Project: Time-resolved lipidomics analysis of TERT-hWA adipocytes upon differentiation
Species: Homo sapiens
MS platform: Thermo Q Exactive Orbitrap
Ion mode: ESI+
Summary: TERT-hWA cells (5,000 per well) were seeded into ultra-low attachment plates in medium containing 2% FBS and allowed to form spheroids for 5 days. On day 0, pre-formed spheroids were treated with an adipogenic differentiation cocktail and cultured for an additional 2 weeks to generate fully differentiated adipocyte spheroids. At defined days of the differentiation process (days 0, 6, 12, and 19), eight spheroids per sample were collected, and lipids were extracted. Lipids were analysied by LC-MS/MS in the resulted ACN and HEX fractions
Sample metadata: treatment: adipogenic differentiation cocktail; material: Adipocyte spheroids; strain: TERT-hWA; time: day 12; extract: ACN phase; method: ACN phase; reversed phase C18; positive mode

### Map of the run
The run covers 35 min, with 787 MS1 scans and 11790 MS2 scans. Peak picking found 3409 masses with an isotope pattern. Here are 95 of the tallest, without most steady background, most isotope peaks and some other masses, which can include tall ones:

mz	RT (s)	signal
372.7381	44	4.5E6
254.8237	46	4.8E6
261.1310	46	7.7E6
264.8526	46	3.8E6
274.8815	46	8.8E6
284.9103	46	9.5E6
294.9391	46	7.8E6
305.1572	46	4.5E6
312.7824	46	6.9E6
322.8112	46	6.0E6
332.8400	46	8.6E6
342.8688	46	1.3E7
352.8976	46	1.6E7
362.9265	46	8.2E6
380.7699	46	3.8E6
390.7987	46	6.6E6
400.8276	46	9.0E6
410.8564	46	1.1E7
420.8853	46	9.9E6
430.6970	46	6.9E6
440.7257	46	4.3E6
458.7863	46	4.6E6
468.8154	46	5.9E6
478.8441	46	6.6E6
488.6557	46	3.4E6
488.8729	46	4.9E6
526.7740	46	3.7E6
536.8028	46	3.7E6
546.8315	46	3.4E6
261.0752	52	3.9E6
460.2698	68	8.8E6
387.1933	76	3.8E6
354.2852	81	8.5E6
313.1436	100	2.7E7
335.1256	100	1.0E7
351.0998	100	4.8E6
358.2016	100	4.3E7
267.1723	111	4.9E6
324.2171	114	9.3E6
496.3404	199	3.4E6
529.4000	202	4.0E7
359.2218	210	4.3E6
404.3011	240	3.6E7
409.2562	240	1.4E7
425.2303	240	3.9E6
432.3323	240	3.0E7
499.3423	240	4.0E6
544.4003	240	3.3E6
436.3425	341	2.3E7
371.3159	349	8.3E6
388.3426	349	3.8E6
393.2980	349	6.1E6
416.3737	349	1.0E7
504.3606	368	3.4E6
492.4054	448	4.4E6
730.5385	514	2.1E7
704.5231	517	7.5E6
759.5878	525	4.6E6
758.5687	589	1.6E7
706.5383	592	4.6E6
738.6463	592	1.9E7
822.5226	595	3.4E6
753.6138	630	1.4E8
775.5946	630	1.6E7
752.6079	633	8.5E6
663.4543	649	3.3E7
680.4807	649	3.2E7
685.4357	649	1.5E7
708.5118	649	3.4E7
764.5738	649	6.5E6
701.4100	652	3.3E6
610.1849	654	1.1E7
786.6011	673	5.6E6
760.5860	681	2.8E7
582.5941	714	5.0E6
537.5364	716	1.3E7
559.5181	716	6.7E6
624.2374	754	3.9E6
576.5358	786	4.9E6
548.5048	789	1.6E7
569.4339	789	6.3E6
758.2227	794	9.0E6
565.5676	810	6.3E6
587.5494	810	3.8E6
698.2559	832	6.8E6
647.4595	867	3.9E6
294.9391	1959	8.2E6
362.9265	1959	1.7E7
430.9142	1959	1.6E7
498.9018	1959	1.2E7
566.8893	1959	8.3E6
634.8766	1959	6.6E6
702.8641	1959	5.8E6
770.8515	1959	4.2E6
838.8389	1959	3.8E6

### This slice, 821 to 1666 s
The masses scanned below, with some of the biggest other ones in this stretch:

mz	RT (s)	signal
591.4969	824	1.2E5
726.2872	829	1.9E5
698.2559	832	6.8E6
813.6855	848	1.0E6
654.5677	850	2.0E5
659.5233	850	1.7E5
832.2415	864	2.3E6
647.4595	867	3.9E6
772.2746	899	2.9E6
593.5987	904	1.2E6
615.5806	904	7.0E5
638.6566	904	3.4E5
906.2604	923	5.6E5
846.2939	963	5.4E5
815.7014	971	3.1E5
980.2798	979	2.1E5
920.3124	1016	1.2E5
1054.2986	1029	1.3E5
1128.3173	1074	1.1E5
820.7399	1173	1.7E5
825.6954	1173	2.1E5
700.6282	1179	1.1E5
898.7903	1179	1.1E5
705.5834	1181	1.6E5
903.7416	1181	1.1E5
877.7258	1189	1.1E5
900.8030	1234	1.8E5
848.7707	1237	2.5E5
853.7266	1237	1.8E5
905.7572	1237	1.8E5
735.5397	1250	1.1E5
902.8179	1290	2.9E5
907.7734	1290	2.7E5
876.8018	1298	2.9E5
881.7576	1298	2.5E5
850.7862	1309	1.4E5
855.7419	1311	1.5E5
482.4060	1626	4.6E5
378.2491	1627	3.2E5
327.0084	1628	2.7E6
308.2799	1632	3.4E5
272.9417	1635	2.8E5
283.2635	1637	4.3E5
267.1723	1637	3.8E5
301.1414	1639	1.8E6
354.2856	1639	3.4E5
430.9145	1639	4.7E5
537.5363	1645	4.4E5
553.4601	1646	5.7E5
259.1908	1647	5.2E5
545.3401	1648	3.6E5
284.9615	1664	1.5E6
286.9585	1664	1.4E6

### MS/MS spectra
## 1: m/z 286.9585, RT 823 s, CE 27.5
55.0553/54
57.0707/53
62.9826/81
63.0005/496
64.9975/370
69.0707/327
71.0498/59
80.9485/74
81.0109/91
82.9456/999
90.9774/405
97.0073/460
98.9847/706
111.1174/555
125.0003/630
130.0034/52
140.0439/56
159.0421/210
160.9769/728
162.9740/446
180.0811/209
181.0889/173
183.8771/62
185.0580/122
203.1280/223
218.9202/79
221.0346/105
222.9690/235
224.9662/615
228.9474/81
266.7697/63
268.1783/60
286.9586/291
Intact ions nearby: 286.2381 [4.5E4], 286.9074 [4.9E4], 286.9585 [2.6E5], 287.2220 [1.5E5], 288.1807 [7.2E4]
Composition C6H13Cl3O4P+; not identified further. What was isolated is the M+2 isotope of that ion. The spectrum may be mixed.

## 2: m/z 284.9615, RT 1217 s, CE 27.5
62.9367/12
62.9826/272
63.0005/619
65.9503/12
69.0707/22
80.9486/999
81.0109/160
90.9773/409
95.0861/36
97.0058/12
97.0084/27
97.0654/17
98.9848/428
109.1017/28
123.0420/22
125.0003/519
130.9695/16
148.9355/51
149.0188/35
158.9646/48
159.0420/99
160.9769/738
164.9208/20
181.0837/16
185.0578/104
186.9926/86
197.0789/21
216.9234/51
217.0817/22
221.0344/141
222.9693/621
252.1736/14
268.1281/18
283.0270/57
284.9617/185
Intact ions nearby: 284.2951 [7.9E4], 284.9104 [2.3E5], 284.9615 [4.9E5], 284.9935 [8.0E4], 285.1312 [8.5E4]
Best structure, with high confidence: Tris(2-chloroethyl) phosphate, O=P(OCCCl)(OCCCl)OCCCl (C6H12Cl3O4P, [M+H]+). The spectrum may be mixed.

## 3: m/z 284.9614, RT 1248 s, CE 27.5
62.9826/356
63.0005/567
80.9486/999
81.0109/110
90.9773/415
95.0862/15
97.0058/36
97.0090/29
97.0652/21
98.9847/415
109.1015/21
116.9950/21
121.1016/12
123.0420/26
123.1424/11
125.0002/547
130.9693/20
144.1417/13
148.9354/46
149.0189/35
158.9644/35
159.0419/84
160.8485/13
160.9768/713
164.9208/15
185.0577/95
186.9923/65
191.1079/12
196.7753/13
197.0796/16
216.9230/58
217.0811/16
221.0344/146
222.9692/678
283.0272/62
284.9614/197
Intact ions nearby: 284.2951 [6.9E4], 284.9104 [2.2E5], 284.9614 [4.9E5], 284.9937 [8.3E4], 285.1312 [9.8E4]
Best structure, with high confidence: Tris(2-chloroethyl) phosphate, O=P(OCCCl)(OCCCl)OCCCl (C6H12Cl3O4P, [M+H]+). Confidence 0.99. The spectrum may be mixed.
Ranked candidates for C6H12Cl3O4P [M+H]+: Tris(2-chloroethyl) phosphate, O=P(OCCCl)(OCCCl)OCCCl: 0.99; other: 0.01

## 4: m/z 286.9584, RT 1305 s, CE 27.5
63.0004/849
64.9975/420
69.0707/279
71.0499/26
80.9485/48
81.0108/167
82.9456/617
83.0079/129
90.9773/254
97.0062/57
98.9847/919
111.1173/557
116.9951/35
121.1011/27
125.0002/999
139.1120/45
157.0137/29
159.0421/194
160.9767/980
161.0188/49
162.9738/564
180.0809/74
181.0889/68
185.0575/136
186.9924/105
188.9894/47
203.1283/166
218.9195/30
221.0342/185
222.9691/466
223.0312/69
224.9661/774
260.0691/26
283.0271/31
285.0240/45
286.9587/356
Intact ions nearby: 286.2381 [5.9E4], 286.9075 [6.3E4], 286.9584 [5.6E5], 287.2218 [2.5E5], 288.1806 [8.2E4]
Best structure, with high confidence: Tris(2-chloroethyl) phosphate, O=P(OCCCl)(OCCCl)OCCCl (C6H12Cl3O4P, [M+H]+). What was isolated is the M+2 isotope of that ion. Confidence 0.92.

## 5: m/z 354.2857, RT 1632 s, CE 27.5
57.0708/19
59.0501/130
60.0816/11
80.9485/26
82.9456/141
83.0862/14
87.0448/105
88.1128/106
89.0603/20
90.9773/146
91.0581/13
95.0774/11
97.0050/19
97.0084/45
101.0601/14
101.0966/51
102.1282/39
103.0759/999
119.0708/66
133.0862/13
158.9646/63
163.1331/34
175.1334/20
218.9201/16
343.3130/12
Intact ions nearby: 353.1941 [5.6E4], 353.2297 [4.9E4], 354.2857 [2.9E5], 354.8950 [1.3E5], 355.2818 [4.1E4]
[M+NH4]+ of C17H36O6; best candidate, uncertain: CCCCOCCOCCOCOCCOCCOCCCC. Confidence 0.61.
Ranked candidates for C17H36O6 [M+NH4]+: CCCCOCCOCCOCOCCOCCOCCCC: 0.61; other: 0.39

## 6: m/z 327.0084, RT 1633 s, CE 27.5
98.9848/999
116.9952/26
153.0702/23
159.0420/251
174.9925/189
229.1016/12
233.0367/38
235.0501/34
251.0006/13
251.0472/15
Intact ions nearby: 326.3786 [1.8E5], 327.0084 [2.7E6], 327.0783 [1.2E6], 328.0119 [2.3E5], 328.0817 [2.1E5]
Tentative composition C9H19Cl3O4P+.

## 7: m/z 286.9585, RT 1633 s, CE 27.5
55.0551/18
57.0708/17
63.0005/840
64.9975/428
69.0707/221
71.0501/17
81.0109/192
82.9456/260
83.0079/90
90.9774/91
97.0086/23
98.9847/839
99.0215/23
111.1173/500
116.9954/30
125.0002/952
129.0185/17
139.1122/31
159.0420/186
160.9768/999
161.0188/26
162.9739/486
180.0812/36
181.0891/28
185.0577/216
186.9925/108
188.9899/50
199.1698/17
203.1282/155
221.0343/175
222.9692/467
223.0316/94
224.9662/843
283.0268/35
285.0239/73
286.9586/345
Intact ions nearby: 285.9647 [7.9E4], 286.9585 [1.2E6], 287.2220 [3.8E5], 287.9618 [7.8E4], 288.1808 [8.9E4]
Best structure, with high confidence: Tris(2-chloroethyl) phosphate, O=P(OCCCl)(OCCCl)OCCCl (C6H12Cl3O4P, [M+H]+). What was isolated is the M+2 isotope of that ion. Confidence 0.92.

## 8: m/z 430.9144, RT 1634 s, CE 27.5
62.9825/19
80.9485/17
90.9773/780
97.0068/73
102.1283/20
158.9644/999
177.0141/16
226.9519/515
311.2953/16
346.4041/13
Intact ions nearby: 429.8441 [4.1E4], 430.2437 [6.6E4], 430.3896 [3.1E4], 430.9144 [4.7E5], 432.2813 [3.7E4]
Likely salt cluster ion. Confidence 0.84.

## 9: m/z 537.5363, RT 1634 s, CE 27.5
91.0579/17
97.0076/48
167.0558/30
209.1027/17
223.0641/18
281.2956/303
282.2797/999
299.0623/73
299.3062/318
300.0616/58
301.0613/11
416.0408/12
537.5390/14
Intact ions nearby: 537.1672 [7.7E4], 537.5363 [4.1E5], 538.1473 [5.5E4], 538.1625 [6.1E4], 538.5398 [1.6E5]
Likely N-[2-(hexadecanoylamino)ethyl]hexadecanamide, CCCCCCCCCCCCCCCC(=O)NCCNC(=O)CCCCCCCCCCCCCCC or a close isomer (C34H68N2O2, [M+H]+). Confidence 0.73. Class: Fatty Acyls.

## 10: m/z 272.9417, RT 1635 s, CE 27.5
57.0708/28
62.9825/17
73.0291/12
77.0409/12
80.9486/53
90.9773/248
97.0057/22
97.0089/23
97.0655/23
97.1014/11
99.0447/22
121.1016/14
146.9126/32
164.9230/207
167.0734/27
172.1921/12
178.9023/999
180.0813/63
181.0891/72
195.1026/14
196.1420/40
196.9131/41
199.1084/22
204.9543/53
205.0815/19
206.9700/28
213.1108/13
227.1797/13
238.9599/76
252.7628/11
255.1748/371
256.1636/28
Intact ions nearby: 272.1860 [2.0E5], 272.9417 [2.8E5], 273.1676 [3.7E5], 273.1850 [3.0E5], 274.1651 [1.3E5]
Likely inorganic or metal-containing ion. Confidence 0.80. The spectrum may be mixed.

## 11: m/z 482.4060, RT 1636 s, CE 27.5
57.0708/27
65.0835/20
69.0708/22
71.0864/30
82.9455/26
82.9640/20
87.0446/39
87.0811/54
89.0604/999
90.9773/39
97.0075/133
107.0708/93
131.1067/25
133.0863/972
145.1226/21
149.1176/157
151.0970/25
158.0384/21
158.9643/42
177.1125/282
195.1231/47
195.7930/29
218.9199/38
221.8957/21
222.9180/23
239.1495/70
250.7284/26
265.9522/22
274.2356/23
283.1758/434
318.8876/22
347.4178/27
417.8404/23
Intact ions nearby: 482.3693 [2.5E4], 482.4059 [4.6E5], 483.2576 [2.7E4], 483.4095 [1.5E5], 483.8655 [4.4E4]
C25H56NO7+; most likely C25H52O7 as [M+NH4]+. No structure assigned. Confidence 0.90. Class: Organooxygen compounds.
Ranked candidates for C25H52O7 [M+NH4]+: CCCCCCCCCCCCCOCCOCCOCCOCCOCCOCCO: 0.27; CCCCCCCCCCCC(C)OCCOCCOCCOCCOCCOCCO (in silico): 0.08; other: 0.65

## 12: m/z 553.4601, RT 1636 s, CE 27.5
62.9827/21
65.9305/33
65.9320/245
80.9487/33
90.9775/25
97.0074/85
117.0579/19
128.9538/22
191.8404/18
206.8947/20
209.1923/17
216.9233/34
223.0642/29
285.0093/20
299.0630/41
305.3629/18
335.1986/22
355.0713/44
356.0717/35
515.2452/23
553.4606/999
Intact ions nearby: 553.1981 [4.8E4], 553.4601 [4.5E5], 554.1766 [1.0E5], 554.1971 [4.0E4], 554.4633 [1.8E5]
Composition C35H62NaO3+; not identified further. This ion alone may not settle the call.

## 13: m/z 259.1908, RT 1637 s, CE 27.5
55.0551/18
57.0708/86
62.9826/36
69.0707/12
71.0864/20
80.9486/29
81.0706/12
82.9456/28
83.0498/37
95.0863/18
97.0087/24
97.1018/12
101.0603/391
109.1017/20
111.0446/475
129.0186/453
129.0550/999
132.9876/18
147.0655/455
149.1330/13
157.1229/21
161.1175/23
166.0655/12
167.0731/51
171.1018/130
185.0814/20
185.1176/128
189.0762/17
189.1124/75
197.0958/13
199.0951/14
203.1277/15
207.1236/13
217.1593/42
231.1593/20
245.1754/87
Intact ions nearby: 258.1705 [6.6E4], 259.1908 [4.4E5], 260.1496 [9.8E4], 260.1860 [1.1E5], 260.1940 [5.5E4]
C14H27O4+; most likely C14H26O4 as [M+H]+. No structure assigned. Confidence 1.00. Class: Fatty Acyls.

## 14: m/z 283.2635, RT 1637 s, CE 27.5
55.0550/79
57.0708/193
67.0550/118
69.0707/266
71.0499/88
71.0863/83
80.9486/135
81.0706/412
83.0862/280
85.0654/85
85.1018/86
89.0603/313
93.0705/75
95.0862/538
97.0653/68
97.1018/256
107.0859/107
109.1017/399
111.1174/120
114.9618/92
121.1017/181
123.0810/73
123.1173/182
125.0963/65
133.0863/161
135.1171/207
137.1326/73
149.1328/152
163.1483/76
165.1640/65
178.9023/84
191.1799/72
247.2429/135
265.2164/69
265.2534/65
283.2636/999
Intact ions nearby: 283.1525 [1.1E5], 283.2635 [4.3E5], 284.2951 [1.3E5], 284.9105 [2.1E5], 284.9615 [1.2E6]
C18H35O2+; most likely C18H34O2 as [M+H]+. No structure assigned. Confidence 0.80.

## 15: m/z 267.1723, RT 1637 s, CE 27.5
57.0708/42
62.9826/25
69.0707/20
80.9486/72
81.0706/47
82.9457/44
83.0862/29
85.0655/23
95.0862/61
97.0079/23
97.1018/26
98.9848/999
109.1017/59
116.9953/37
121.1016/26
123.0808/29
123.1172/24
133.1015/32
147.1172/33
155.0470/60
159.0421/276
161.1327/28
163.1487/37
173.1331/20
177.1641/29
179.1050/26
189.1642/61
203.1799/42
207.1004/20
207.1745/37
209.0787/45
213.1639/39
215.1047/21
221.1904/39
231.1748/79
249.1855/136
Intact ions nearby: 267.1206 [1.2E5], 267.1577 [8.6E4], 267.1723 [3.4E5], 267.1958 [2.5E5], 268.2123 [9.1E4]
[M+H]+ of C12H27O4P; best candidate, uncertain: Tributyl phosphate, CCCCOP(=O)(OCCCC)OCCCC. This scan alone may not settle the call. Confidence 0.54. The spectrum may be mixed.
Ranked candidates for C12H27O4P [M+H]+: Tributyl phosphate, CCCCOP(=O)(OCCCC)OCCCC: 0.54; Triisobutyl phosphate, CC(C)COP(=O)(OCC(C)C)OCC(C)C: 0.08; other: 0.38

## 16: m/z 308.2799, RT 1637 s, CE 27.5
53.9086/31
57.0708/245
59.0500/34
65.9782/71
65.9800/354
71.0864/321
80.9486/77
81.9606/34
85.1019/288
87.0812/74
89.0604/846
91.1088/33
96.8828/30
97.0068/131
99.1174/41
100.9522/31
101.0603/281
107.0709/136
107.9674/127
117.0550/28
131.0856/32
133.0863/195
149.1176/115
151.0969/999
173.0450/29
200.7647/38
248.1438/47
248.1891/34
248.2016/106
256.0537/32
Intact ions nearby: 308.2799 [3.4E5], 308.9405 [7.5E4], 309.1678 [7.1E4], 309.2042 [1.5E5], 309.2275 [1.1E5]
Tentatively 2-[2-(2-decoxyethoxy)ethoxy]ethanol, CCCCCCCCCCOCCOCCOCCO or a related isomer (C16H34O4, [M+NH4]+). Confidence 0.51. Class: Organooxygen compounds.
Ranked candidates for C16H34O4 [M+NH4]+: 2-[2-(2-decoxyethoxy)ethoxy]ethanol, CCCCCCCCCCOCCOCCOCCO: 0.39; 2-[2-(2-decan-2-yloxyethoxy)ethoxy]ethanol, CCCCCCCCC(C)OCCOCCOCCO: 0.18; other: 0.43

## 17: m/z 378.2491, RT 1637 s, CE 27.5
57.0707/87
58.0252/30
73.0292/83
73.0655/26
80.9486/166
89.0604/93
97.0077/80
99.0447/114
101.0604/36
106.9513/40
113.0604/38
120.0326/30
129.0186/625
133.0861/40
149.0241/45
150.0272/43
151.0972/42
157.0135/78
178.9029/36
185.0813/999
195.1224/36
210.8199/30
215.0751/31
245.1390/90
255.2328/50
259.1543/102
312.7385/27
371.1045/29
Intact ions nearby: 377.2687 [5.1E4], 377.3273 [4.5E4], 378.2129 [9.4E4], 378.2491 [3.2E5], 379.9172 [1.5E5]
Fragment formulas: 259.1543 C13H23O5+, 245.1390 C12H21O5+, 185.0813 C9H13O4+, 129.0186 C5H5O4+, 99.0447 C5H7O2+, 89.0604 C4H9O2+. [M+NH4]+ of C18H32O7, probably Tributyl citrate, CCCCOC(=O)CC(O)(CC(=O)OCCCC)C(=O)OCCCC. Confidence 0.78. Class: Carboxylic acids and derivatives.
Ranked candidates for C18H32O7 [M+NH4]+: Tributyl citrate, CCCCOC(=O)CC(O)(CC(=O)OCCCC)C(=O)OCCCC: 0.78; tris(2-methylpropyl) 2-hydroxypropane-1,2,3-tricarboxylate, CC(C)COC(=O)CC(O)(CC(=O)OCC(C)C)C(=O)OCC(C)C: 0.05; other: 0.17

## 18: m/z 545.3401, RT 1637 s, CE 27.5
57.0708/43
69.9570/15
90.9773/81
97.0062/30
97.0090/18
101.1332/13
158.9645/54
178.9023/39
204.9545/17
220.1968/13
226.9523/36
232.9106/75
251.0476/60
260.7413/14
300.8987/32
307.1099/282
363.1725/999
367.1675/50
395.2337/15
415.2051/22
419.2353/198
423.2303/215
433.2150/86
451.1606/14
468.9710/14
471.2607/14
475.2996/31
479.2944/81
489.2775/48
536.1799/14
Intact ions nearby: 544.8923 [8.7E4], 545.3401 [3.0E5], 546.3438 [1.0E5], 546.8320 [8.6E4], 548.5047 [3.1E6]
Ranked ion formulas (unconfirmed): C32H50O5P+, score 0.36.

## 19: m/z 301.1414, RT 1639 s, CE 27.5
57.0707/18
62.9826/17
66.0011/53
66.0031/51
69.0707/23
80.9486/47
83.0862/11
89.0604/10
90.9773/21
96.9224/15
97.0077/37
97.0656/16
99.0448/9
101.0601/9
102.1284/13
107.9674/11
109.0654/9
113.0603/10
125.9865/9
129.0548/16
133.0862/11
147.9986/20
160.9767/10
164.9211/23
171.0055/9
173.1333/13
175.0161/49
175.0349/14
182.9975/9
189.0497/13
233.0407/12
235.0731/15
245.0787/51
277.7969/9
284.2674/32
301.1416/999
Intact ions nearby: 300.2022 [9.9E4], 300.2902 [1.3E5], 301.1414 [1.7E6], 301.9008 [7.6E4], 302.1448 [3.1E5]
Tentative composition C16H22NaO4+. This scan alone may not settle the call.

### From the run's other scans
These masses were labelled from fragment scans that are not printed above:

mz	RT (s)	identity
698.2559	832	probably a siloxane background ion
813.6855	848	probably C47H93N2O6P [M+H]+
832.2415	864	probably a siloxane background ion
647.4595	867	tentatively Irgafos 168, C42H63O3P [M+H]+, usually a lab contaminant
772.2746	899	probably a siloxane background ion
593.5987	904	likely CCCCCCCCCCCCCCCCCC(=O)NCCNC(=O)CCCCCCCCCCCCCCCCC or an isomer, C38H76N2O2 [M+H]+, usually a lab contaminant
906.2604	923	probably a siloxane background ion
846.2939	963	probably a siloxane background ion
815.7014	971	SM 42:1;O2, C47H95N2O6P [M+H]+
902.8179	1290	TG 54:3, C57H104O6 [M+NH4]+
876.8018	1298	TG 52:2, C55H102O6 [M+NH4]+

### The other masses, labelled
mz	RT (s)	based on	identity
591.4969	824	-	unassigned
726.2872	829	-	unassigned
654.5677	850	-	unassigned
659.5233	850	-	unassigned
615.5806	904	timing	probably [M+Na]+ of the molecule that gives 593.5987 (C38H76N2O2), usually a lab contaminant
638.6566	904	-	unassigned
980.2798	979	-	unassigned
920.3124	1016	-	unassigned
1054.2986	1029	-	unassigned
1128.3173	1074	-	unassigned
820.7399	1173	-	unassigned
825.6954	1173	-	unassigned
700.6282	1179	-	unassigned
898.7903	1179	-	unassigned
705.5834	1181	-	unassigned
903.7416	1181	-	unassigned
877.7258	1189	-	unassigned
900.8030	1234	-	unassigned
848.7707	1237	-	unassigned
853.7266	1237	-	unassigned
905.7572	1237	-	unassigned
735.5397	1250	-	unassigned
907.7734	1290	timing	probably [M+Na]+ of the molecule that gives 902.8179 (TG 54:3)
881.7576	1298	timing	probably [M+Na]+ of the molecule that gives 876.8018 (TG 52:2)
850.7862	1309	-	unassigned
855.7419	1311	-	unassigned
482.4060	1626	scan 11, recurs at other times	probably C25H52O7 [M+NH4]+ (perhaps background, or a peak's tail)
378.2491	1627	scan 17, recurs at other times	likely Tributyl citrate, C18H32O7 [M+NH4]+, usually a lab contaminant (perhaps background, or a peak's tail)
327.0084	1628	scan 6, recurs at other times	tentatively C9H19Cl3O4P+ (perhaps background, or a peak's tail)
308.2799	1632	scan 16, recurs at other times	tentatively 2-[2-(2-decoxyethoxy)ethoxy]ethanol or an isomer, C16H34O4 [M+NH4]+, usually a lab contaminant (perhaps background, or a peak's tail)
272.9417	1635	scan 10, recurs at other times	probably an inorganic or metal-containing ion (perhaps background, or a peak's tail)
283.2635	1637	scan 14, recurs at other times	probably C18H34O2 [M+H]+ (perhaps background, or a peak's tail)
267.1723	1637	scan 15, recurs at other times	tentatively Tributyl phosphate, C12H27O4P [M+H]+ (the spectrum may be mixed), usually a lab contaminant (perhaps background, or a peak's tail)
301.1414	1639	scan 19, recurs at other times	tentatively C16H22NaO4+ (perhaps background, or a peak's tail)
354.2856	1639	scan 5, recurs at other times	tentatively CCCCOCCOCCOCOCCOCCOCCCC, C17H36O6 [M+NH4]+, usually a lab contaminant (perhaps background, or a peak's tail)
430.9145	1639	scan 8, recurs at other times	probably a salt cluster ion (perhaps background, or a peak's tail)
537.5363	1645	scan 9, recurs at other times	likely N-[2-(hexadecanoylamino)ethyl]hexadecanamide or an isomer, C34H68N2O2 [M+H]+, usually a lab contaminant (perhaps background, or a peak's tail)
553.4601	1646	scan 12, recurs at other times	probably C35H62NaO3+ (perhaps background, or a peak's tail)
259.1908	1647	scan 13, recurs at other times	probably C14H26O4 [M+H]+ (perhaps background, or a peak's tail)
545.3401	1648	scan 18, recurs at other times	unassigned (perhaps background, or a peak's tail)
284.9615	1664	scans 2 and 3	likely Tris(2-chloroethyl) phosphate, C6H12Cl3O4P [M+H]+ (the spectrum may be mixed), usually a lab contaminant
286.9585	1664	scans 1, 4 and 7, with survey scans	probably an isotope peak of 284.9615

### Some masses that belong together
- At 904 s, 2 masses probably come from one molecule, likely CCCCCCCCCCCCCCCCCC(=O)NCCNC(=O)CCCCCCCCCCCCCCCCC or an isomer (C38H76N2O2), usually a lab contaminant: 593.5987 [M+H]+ and 615.5806 [M+Na]+.
- At 1290 s, 2 masses probably come from one molecule, TG 54:3 (C57H104O6): 902.8179 [M+NH4]+ and 907.7734 [M+Na]+.
- At 1298 s, 2 masses probably come from one molecule, TG 52:2 (C55H102O6): 876.8018 [M+NH4]+ and 881.7576 [M+Na]+.